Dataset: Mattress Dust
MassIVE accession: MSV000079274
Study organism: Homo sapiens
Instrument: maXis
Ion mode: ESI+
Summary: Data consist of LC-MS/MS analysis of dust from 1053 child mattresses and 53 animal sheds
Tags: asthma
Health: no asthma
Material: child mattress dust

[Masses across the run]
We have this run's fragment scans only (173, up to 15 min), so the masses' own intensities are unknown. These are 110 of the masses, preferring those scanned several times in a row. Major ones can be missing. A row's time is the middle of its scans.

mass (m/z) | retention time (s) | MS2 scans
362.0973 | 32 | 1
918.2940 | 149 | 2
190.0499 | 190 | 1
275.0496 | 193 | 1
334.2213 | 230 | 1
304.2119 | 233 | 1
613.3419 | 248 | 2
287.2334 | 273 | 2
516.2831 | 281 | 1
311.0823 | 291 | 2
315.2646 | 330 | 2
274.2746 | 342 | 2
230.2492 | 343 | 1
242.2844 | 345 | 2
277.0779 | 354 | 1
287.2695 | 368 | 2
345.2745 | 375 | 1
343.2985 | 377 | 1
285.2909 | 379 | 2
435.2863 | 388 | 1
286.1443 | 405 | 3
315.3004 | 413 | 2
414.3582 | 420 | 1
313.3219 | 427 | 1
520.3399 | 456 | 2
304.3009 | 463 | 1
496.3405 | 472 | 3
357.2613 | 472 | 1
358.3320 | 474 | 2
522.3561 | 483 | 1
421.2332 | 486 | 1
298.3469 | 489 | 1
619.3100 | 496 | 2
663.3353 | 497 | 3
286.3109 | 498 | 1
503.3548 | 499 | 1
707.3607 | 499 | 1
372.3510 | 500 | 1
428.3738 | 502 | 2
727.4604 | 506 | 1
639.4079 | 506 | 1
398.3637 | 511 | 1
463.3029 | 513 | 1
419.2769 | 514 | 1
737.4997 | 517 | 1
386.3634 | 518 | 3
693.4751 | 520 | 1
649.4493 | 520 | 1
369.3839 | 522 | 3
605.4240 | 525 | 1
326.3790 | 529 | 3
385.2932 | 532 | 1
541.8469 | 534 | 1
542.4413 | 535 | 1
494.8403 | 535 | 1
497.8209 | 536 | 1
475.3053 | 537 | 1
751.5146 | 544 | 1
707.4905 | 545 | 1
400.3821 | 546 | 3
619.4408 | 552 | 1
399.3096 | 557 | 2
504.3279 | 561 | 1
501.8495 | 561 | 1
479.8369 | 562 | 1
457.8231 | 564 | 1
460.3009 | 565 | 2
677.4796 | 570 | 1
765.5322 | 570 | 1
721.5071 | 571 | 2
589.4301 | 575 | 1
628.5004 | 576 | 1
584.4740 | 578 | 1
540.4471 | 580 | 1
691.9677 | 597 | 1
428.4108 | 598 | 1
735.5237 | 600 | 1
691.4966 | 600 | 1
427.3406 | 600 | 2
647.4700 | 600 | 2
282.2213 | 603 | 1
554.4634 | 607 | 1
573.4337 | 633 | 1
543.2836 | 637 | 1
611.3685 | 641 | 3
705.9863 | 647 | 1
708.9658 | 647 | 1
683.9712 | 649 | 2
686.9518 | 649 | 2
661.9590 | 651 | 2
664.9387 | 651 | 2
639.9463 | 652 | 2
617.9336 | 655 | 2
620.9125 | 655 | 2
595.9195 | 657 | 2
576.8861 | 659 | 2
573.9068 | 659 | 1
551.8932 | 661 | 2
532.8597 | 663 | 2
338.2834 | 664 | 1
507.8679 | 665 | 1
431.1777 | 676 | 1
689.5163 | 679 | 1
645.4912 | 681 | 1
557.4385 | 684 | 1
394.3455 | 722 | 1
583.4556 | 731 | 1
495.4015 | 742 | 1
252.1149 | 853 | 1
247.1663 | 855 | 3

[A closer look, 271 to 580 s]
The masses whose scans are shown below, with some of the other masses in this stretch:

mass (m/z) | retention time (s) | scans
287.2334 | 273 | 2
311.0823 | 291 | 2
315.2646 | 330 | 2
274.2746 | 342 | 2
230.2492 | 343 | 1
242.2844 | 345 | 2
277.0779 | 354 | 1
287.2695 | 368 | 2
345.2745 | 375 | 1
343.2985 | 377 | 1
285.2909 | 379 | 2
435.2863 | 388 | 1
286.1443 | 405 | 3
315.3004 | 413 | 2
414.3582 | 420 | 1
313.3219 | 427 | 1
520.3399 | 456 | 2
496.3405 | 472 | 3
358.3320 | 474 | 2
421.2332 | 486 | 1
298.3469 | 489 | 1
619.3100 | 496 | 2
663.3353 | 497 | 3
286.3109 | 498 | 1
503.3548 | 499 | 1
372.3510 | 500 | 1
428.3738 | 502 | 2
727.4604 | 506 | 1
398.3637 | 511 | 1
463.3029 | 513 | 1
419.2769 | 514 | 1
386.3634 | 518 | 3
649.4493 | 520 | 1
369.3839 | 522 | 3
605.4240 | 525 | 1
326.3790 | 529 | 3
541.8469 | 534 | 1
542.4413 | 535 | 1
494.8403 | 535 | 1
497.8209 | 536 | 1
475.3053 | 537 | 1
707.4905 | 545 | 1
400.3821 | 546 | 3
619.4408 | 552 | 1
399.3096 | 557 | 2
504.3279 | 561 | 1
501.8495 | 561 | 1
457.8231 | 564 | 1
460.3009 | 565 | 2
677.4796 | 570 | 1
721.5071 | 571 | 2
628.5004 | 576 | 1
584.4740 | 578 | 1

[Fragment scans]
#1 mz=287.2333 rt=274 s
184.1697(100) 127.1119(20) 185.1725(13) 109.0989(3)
Likely carboxymethyl-dimethyl-[3-(octanoylamino)propyl]azanium, CCCCCCCC(=O)NCCC[N+](C)(C)CC(=O)[O-] (C15H30N2O3, [M+H]+). Confidence 0.82.
Possible structures for C15H30N2O3 [M+H]+ (probability):
  carboxymethyl-dimethyl-[3-(octanoylamino)propyl]azanium, CCCCCCCC(=O)NCCC[N+](C)(C)CC(=O)[O-] (0.82)
  something else (0.18)
Fragment ions:
  184.1697 C11H22NO+ from *CCCNC(=O)CCCCCCC
  127.1119 C8H15O+ from *C(=O)CCCCCCC

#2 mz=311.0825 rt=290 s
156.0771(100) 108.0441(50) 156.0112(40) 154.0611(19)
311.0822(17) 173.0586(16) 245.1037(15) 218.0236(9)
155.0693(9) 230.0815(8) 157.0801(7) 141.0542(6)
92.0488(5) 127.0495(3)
Likely Sulfadimethoxine, COc1cc(NS(=O)(=O)c2ccc(N)cc2)nc(OC)n1 (C12H14N4O4S, [M+H]+). Confidence 0.78. Likely class: Benzene and substituted derivatives.
Possible structures for C12H14N4O4S [M+H]+ (probability):
  Sulfadimethoxine, COc1cc(NS(=O)(=O)c2ccc(N)cc2)nc(OC)n1 (0.78)
  sulphamoprine, COc1cc(OC)nc(NS(=O)(=O)c2ccc(N)cc2)n1 (0.09)
  Sulfadoxine, COc1ncnc(NS(=O)(=O)c2ccc(N)cc2)c1OC (0.05)
  something else (0.08)
Fragment ions:
  311.0822 precursor
  245.1037 C12H13N4O2+ loss of H2O2S
  218.0236 C6H8N3O4S+ from *S(=O)(=O)Nc1cc(OC)nc(OC)n1
  156.0771 C6H10N3O2+ from *Nc1cc(OC)nc(OC)n1
  156.0112 C6H6NO2S+ from *S(=O)(=O)c1ccc(N)cc1
  155.0693 C8H11O3+
  154.0611 C6H8N3O2+ from *Nc1cc(OC)nc(OC)n1
  141.0542 C7H9O3+
  108.0441 C6H6NO+
  92.0488 C6H6N+ from *c1ccc(N)cc1

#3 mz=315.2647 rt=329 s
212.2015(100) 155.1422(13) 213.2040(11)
[M+H]+ of C17H34N2O3; best candidate, uncertain: 2-[3-(decanoylamino)propyl-dimethylazaniumyl]acetate, CCCCCCCCCC(=O)NCCC[N+](C)(C)CC(=O)[O-]. Confidence 0.54.
Possible structures for C17H34N2O3 [M+H]+ (probability):
  2-[3-(decanoylamino)propyl-dimethylazaniumyl]acetate, CCCCCCCCCC(=O)NCCC[N+](C)(C)CC(=O)[O-] (0.54)
  something else (0.46)
Fragment ions:
  212.2015 C13H26NO+
  155.1422 C10H19O+

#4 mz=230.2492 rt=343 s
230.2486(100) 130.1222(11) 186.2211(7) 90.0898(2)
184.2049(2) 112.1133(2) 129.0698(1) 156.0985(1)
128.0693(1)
Ion formula probably C14H32NO+. Confidence 0.50.
Possible structures for C14H32NO [M]+ (probability):
  tributyl(2-hydroxyethyl)azanium, CCCC[N+](CCO)(CCCC)CCCC (0.11)
  something else (0.89)
Fragment ions:
  230.2486 precursor
  186.2211 C12H28N+ loss of C2H4O
  184.2049 C12H26N+ loss of C2H6O
  130.1222 C7H16NO+
  112.1133 C7H14N+
  90.0898 C4H12NO+

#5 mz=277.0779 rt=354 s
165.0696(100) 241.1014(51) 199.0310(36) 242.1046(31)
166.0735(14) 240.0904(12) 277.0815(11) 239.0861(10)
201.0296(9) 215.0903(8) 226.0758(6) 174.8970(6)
Likely (2-Chlorophenyl)diphenylmethanol, OC(c1ccccc1)(c1ccccc1)c1ccccc1Cl (C19H15ClO, [M+H-H2O]+). Confidence 0.76.
Possible structures for C19H15ClO [M+H-H2O]+ (probability):
  (2-Chlorophenyl)diphenylmethanol, OC(c1ccccc1)(c1ccccc1)c1ccccc1Cl (0.76)
  something else (0.24)
Fragment ions:
  241.1014 C19H13+ loss of HCl
  199.0310 C13H8Cl+ loss of C6H6
  165.0696 C13H9+

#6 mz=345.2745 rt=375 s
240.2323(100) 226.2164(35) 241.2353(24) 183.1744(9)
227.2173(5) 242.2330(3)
Ion formula probably C18H37N2O4+. Confidence 0.52.
Fragment ions:
  240.2323 C15H30NO+
  226.2164 C14H28NO+
  183.1744 C12H23O+

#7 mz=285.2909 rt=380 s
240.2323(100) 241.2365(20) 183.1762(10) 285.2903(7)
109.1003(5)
Likely N-[3-(Dimethylamino)propyl]dodecanamide, CCCCCCCCCCCC(=O)NCCCN(C)C or a close isomer (C17H36N2O, [M+H]+). Confidence 0.90.
Fragment ions:
  285.2903 precursor
  240.2323 C15H30NO+ loss of C2H7N
  183.1762 C12H23O+
  109.1003 C8H13+

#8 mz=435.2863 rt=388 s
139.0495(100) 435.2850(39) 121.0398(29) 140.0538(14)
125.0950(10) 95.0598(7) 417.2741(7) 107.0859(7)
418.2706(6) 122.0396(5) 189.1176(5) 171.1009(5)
Ion C24H39N2O5+, likely [M+H]+ of C24H38N2O5; structure open. Confidence 0.83.
Possible structures for C24H38N2O5 [M+H]+ (probability):
  O=C(O)CCCCCCCCCCCCCCCCC(=O)Nc1ncccc1C(=O)O (in silico) (0.11)
  something else (0.89)
Fragment ions:
  435.2850 precursor
  417.2741 C24H37N2O4+ loss of H2O
  171.1009 C9H15O3+
  139.0495 C6H7N2O2+
  125.0950 C8H13O+
  121.0398 C6H5N2O+
  107.0859 C8H11+
  95.0598 C5H7N2+

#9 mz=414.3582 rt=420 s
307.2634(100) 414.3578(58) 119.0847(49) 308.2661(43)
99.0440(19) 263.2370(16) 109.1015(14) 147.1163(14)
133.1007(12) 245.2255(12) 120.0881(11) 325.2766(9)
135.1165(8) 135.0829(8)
Ion formula probably C24H48NO4+. Much of the strong signal is not assigned to this ion.

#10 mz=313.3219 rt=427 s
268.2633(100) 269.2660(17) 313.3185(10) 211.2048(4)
Likely N-[3-(dimethylamino)propyl]tetradecanamide, CCCCCCCCCCCCCC(=O)NCCCN(C)C or a close isomer (C19H40N2O, [M+H]+). Confidence 0.81.
Fragment ions:
  313.3185 precursor
  268.2633 C17H34NO+ loss of C2H7N

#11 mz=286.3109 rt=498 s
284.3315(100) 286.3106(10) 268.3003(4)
The ion is C18H40NO+. A better scan would help confirm this. Much of the strong signal is not assigned to this ion.

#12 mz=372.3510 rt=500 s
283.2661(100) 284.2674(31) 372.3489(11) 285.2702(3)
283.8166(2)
Tentatively 2-hexadecanoyloxyethyl-(2-hydroxyethyl)-dimethylazanium, CCCCCCCCCCCCCCCC(=O)OCC[N+](C)(C)CCO or a related isomer (C22H46NO3, [M]+). Confidence 0.63.
Fragment ions:
  372.3489 precursor
  283.2661 C18H35O2+ loss of C4H11NO

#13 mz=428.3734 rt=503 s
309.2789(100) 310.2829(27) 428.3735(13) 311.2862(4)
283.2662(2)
Tentatively CCCCCCCCC=CCCCCCCCC(=O)OCC[N+](C)(CCO)CCO or a related isomer (C25H50NO4, [M]+). Confidence 0.59.
Fragment ions:
  428.3735 precursor
  309.2789 C20H37O2+

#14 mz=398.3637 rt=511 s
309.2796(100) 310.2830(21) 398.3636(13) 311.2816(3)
Tentatively CCCCCCCCC=CCCCCCCCC(=O)OCC[N+](C)(C)CCO or a related isomer (C24H48NO3, [M]+). Confidence 0.58.
Fragment ions:
  398.3636 precursor
  309.2796 C20H37O2+ loss of C4H11NO

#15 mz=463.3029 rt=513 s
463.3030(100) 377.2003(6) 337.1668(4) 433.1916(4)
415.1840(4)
The ion is C25H44NaO6+. This ion alone may not settle the call.

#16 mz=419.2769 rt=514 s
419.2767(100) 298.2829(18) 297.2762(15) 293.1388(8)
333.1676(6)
Ion formula probably C23H40NaO5+. This ion alone may not settle the call. Confidence 0.74.
Fragment ions:
  419.2767 precursor
  333.1676 C17H26NaO5+ loss of C6H14
  297.2762 C19H37O2+
  293.1388 C14H22NaO5+

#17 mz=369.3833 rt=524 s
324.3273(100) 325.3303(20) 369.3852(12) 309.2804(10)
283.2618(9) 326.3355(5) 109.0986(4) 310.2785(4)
Likely Stearamidopropyl dimethylamine, CCCCCCCCCCCCCCCCCC(=O)NCCCN(C)C or a close isomer (C23H48N2O, [M+H]+). Confidence 0.80.
Fragment ions:
  369.3852 precursor
  324.3273 C21H42NO+ loss of C2H7N

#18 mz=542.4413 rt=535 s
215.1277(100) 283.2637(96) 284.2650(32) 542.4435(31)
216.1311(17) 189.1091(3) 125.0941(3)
Ion formula probably C31H60NO6+. Confidence 0.67.
Possible structures for C31H60NO6 [M]+ (probability):
  CCCCCCCCCCCCCCCC(=O)OCC[N+](C)(C)CCOC(=O)CCCCCCCC(=O)O (in silico) (0.15)
  something else (0.85)
Fragment ions:
  542.4435 precursor
  283.2637 C18H35O2+
  215.1277 C11H19O4+

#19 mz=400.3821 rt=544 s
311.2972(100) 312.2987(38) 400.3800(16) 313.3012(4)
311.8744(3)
Tentatively 2-hydroxyethyl-dimethyl-(2-octadecanoyloxyethyl)azanium, CCCCCCCCCCCCCCCCCC(=O)OCC[N+](C)(C)CCO or a related isomer (C24H50NO3, [M]+). Confidence 0.59.
Fragment ions:
  400.3800 precursor
  311.2972 C20H39O2+ loss of C4H11NO

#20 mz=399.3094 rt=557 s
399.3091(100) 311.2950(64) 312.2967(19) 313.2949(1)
Tentatively 2-[2-[2-(2-tridecan-7-yloxyethoxy)ethoxy]ethoxy]ethanol, CCCCCCC(CCCCCC)OCCOCCOCCOCCO or a related isomer (C21H44O5, [M+Na]+). This ion alone may not settle the call. Confidence 0.52.
Fragment ions:
  399.3091 precursor
  311.2950 C20H39O2+

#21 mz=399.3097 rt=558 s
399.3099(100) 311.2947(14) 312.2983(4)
Tentatively 2-[2-[2-(2-tridecan-7-yloxyethoxy)ethoxy]ethoxy]ethanol, CCCCCCC(CCCCCC)OCCOCCOCCOCCO or a related isomer (C21H44O5, [M+Na]+). Confidence 0.52. Likely class: Organooxygen compounds. This ion alone may not settle the call.
Fragment ions:
  399.3099 precursor
  311.2947 C20H39O2+

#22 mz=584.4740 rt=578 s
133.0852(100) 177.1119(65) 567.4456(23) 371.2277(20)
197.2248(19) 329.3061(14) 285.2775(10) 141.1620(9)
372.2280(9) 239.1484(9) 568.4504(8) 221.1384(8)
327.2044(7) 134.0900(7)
Tentatively CCCCCCCCCCCCCCOCCOCCOCCOCCOCCOCCOCCOCCO or a related isomer (C30H62O9, [M+NH4]+). Confidence 0.52.
Fragment ions:
  567.4456 C30H63O9+ loss of NH3
  371.2277 C16H35O9+
  327.2044 C14H31O8+
  285.2775 C18H37O2+
  239.1484 C10H23O6+
  221.1384 C10H21O5+
  197.2248 C14H29+
  177.1119 C8H17O4+
  141.1620 C10H21+
  133.0852 C6H13O3+

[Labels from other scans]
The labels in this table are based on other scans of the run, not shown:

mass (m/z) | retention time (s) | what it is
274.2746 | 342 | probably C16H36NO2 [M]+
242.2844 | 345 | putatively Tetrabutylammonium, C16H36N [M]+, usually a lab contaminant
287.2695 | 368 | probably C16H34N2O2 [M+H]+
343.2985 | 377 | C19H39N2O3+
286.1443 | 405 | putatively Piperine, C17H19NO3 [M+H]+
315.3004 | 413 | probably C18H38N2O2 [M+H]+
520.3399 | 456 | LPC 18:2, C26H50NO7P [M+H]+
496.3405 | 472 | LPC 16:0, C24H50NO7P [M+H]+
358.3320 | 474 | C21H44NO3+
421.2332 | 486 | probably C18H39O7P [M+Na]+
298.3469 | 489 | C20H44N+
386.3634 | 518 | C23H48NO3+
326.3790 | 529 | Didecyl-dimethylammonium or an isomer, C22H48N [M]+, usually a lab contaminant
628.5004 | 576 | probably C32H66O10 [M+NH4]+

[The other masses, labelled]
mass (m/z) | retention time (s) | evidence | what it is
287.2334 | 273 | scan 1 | likely carboxymethyl-dimethyl-[3-(octanoylamino)propyl]azanium, C15H30N2O3 [M+H]+, usually a lab contaminant
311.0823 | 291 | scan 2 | likely Sulfadimethoxine, C12H14N4O4S [M+H]+, often an added standard
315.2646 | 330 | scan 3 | tentatively 2-[3-(decanoylamino)propyl-dimethylazaniumyl]acetate, C17H34N2O3 [M+H]+, usually a lab contaminant
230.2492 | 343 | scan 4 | tentatively C14H32NO+
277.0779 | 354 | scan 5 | likely (2-Chlorophenyl)diphenylmethanol, C19H15ClO [M+H-H2O]+
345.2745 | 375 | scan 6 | tentatively C18H37N2O4+
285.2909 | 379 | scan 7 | likely N-[3-(Dimethylamino)propyl]dodecanamide or an isomer, C17H36N2O [M+H]+, usually a lab contaminant
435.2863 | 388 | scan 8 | probably C24H38N2O5 [M+H]+
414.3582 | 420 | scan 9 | tentatively C24H48NO4+ (the spectrum may be mixed)
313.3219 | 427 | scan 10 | likely N-[3-(dimethylamino)propyl]tetradecanamide or an isomer, C19H40N2O [M+H]+, usually a lab contaminant
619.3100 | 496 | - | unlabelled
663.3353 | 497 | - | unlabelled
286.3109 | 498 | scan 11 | probably C18H40NO+ (the spectrum may be mixed)
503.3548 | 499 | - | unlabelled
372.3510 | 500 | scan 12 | tentatively 2-hexadecanoyloxyethyl-(2-hydroxyethyl)-dimethylazanium or an isomer, C22H46NO3 [M]+
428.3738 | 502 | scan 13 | tentatively CCCCCCCCC=CCCCCCCCC(=O)OCC[N+](C)(CCO)CCO or an isomer, C25H50NO4 [M]+, usually a lab contaminant
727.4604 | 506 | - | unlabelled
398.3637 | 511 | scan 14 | tentatively CCCCCCCCC=CCCCCCCCC(=O)OCC[N+](C)(C)CCO or an isomer, C24H48NO3 [M]+, usually a lab contaminant
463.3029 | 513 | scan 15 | probably C25H44NaO6+
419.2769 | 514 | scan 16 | tentatively C23H40NaO5+
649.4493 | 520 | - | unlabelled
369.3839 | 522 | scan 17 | likely Stearamidopropyl dimethylamine or an isomer, C23H48N2O [M+H]+, usually a lab contaminant
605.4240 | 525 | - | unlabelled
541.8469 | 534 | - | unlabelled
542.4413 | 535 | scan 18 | tentatively C31H60NO6+
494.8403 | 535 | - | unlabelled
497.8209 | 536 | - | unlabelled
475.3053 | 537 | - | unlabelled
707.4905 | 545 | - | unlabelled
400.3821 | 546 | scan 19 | tentatively 2-hydroxyethyl-dimethyl-(2-octadecanoyloxyethyl)azanium or an isomer, C24H50NO3 [M]+, usually a lab contaminant
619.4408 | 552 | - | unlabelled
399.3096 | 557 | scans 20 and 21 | tentatively 2-[2-[2-(2-tridecan-7-yloxyethoxy)ethoxy]ethoxy]ethanol or an isomer, C21H44O5 [M+Na]+, usually a lab contaminant
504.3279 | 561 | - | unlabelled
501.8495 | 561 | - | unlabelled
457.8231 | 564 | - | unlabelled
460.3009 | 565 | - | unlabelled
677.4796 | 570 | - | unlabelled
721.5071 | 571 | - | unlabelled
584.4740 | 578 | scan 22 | tentatively CCCCCCCCCCCCCCOCCOCCOCCOCCOCCOCCOCCOCCO or an isomer, C30H62O9 [M+NH4]+, usually a lab contaminant